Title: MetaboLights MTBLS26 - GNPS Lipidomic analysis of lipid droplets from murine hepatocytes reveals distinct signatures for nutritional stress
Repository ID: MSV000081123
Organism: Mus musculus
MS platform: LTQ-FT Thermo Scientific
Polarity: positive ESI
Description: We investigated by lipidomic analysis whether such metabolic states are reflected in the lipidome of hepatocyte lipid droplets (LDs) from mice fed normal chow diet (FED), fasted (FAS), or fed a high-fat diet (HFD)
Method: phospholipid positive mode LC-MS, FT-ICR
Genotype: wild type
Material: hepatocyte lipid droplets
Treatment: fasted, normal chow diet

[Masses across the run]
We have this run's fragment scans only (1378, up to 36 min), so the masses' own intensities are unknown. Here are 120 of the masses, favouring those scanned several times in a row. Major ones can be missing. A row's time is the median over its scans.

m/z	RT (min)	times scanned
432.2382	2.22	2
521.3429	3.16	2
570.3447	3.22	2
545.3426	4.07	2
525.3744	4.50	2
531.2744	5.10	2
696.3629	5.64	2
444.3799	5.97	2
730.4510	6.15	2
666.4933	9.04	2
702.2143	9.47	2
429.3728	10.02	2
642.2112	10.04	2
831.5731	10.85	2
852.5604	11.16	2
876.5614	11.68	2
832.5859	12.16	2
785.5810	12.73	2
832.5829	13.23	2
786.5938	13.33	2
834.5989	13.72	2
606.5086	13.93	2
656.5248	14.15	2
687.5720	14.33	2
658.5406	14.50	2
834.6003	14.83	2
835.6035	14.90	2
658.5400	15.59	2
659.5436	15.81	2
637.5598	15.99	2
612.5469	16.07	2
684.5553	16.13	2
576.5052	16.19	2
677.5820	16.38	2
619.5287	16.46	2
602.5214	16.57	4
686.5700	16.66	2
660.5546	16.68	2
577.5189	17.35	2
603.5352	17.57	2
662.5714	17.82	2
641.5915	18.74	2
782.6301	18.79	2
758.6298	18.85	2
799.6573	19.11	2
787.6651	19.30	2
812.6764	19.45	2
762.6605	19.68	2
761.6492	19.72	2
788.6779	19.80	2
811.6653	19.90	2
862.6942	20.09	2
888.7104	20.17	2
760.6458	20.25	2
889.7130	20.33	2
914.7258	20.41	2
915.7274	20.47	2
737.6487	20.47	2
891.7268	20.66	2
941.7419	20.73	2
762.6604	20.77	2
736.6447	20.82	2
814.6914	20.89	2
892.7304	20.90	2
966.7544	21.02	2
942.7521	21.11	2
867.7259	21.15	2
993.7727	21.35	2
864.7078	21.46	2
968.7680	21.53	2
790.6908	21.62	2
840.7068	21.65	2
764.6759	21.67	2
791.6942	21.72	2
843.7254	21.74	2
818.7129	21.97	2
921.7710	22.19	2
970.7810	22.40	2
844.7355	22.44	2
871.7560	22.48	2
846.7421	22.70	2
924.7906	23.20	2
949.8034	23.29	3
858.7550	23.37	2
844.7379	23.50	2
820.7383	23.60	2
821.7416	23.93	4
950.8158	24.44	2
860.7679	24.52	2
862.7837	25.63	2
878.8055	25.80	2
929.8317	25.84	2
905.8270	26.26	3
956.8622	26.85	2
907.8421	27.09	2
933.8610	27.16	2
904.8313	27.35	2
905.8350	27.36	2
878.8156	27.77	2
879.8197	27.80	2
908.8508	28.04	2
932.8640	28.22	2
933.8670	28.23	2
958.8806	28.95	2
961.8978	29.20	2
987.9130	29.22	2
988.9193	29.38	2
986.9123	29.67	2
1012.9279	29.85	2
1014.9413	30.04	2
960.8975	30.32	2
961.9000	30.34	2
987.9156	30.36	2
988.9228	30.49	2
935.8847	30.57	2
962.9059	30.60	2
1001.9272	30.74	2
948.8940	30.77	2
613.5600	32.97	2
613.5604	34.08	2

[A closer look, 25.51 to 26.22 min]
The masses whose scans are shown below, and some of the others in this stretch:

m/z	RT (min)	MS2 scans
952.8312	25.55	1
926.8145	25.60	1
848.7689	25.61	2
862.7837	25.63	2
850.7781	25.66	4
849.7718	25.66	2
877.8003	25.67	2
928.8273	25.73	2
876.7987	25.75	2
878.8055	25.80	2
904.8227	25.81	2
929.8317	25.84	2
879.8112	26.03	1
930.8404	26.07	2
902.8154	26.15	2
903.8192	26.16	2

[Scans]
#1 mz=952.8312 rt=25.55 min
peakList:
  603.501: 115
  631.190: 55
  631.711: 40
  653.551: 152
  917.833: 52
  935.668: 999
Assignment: Ion formula probably C61H110NO6+. Some main peaks are unassigned, so the spectrum may be mixed.

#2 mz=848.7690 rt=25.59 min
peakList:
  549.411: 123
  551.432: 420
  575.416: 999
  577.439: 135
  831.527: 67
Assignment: Composition C53H102NO6+; not identified further. This scan alone may not settle the call. Some main peaks are unassigned, so the spectrum may be mixed.

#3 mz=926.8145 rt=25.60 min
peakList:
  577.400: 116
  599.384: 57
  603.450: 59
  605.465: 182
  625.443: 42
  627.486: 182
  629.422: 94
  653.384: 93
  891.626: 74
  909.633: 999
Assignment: Ion formula probably C59H106NO6+. The selected precursor is its M+2 isotope peak.

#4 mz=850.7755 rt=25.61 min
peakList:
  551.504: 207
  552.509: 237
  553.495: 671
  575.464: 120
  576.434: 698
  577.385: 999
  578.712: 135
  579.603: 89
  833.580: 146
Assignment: Ion formula probably C53H102NO6+. The selected precursor is its M+2 isotope peak.

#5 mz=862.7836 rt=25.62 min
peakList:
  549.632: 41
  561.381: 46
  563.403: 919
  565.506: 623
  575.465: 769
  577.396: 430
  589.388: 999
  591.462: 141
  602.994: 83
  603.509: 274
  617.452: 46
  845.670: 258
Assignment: Ion formula probably C54H104NO6+. This scan alone may not settle the call. Some main peaks are unassigned, so the spectrum may be mixed.

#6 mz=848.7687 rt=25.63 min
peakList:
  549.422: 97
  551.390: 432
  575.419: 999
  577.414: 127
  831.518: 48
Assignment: Composition C53H102NO6+; not identified further. This scan alone may not settle the call. Some main peaks are unassigned, so the spectrum may be mixed.

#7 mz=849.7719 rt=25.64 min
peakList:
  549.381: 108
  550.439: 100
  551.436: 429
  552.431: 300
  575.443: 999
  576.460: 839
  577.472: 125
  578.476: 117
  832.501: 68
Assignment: Ion formula probably C53H102NO6+. The selected precursor is its M+1 isotope peak.

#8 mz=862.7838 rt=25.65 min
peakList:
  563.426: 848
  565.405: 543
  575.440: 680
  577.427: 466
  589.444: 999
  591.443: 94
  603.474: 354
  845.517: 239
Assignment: Ion formula probably C54H104NO6+. This scan alone may not settle the call. Some main peaks are unassigned, so the spectrum may be mixed.

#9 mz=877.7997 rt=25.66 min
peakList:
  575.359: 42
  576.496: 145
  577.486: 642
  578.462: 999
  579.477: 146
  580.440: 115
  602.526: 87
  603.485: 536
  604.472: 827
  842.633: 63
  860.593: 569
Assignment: Ion formula probably C55H106NO6+. The selected precursor is its M+1 isotope peak.

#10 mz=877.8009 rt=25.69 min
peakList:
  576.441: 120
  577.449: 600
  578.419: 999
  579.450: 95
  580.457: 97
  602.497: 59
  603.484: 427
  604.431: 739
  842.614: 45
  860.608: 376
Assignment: Ion formula probably C55H106NO6+. The selected precursor is its M+1 isotope peak.

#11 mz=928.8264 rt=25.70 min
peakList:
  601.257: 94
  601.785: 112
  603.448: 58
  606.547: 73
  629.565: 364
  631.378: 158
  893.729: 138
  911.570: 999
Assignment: Ion formula probably C59H110NO6+. This scan alone may not settle the call. Some main peaks are unassigned, so the spectrum may be mixed.

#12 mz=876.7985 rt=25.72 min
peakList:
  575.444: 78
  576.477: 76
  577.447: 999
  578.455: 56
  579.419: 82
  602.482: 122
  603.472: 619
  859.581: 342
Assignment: Ion formula probably C55H106NO6+. This scan alone may not settle the call. Some main peaks are unassigned, so the spectrum may be mixed.

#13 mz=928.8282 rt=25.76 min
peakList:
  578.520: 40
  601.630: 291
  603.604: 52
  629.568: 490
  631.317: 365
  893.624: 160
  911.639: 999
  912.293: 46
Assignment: Ion formula probably C59H110NO6+. This scan alone may not settle the call. Some main peaks are unassigned, so the spectrum may be mixed.

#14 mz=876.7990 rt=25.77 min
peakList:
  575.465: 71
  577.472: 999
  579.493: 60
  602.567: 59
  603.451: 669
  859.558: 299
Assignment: Ion formula probably C55H106NO6+. This scan alone may not settle the call.
Peak formulas, by exact mass:
  602.567 C36H76NO5+
  579.493 C36H67O5+

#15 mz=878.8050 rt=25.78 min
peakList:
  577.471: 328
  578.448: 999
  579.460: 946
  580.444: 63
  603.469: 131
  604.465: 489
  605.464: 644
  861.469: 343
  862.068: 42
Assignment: Ion formula probably C55H106NO6+. The selected precursor is its M+2 isotope peak.

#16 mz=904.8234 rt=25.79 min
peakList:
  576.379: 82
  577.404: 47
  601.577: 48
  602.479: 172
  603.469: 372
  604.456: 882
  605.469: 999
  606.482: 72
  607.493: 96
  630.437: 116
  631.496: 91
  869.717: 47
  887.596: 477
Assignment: Ion formula probably C57H108NO6+. The selected precursor is its M+2 isotope peak.

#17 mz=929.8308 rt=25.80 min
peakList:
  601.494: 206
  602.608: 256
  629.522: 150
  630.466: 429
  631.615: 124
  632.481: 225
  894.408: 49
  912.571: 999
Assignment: Ion formula probably C59H110NO6+. The selected precursor is its M+1 isotope peak.

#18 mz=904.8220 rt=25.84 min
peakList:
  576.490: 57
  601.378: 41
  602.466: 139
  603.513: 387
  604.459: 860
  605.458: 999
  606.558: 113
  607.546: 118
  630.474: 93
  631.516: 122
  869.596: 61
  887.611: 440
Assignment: Ion formula probably C57H108NO6+. The selected precursor is its M+2 isotope peak.

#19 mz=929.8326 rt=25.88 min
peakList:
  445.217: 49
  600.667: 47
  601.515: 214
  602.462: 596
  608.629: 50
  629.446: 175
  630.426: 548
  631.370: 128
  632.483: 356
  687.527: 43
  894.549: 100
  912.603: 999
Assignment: Ion formula probably C59H110NO6+. The selected precursor is its M+1 isotope peak.

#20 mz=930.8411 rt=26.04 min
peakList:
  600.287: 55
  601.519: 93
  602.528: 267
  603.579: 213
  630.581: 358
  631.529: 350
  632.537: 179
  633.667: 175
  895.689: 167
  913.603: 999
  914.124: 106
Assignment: Ion formula probably C59H112NO6+.

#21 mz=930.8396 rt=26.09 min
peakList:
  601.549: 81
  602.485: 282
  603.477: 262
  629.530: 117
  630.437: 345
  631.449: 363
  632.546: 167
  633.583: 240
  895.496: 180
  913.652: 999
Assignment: Ion formula probably C59H112NO6+. This scan alone may not settle the call. Some main peaks are unassigned, so the spectrum may be mixed.

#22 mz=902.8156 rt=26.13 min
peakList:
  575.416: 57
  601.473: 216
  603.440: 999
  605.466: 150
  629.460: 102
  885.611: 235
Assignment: Ion formula probably C57H108NO6+. This scan alone may not settle the call. Some main peaks are unassigned, so the spectrum may be mixed.

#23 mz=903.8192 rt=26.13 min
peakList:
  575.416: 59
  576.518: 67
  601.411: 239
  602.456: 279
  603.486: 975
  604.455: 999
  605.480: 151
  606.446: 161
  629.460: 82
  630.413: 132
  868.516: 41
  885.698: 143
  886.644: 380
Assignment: Ion formula probably C57H108NO6+. The selected precursor is its M+1 isotope peak.

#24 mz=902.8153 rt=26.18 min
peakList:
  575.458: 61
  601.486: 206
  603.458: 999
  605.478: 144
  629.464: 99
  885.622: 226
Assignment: Ion formula probably C57H108NO6+. Some main peaks are unassigned, so the spectrum may be mixed.

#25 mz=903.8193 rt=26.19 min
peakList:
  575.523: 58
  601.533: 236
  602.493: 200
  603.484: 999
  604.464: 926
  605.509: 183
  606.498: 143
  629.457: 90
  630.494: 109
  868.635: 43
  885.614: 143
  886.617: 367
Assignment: Ion formula probably C57H108NO6+. The selected precursor is its M+1 isotope peak.

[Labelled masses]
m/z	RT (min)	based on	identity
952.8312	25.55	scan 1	tentatively C61H110NO6+ (the spectrum may be mixed)
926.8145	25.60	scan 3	perhaps an isotope peak of C59H106NO6+
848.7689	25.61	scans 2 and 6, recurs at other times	probably C53H102NO6+ (the spectrum may be mixed) (perhaps background, or a peak's tail)
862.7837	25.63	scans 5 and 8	tentatively C54H104NO6+ (the spectrum may be mixed)
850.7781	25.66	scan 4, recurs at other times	perhaps an isotope peak of C53H102NO6+ (perhaps background, or a peak's tail)
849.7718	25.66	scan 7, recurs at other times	perhaps an isotope peak of C53H102NO6+ (perhaps background, or a peak's tail)
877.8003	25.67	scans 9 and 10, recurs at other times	perhaps an isotope peak of C55H106NO6+ (perhaps background, or a peak's tail)
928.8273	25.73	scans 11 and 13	tentatively C59H110NO6+ (the spectrum may be mixed)
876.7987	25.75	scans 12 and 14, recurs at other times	tentatively C55H106NO6+ (the spectrum may be mixed) (perhaps background, or a peak's tail)
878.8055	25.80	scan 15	perhaps an isotope peak of C55H106NO6+
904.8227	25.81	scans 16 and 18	perhaps an isotope peak of C57H108NO6+
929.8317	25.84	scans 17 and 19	perhaps an isotope peak of C59H110NO6+
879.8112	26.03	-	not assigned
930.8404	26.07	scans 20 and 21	tentatively C59H112NO6+
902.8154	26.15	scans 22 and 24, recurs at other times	tentatively C57H108NO6+ (the spectrum may be mixed) (perhaps background, or a peak's tail)
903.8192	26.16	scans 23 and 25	perhaps an isotope peak of C57H108NO6+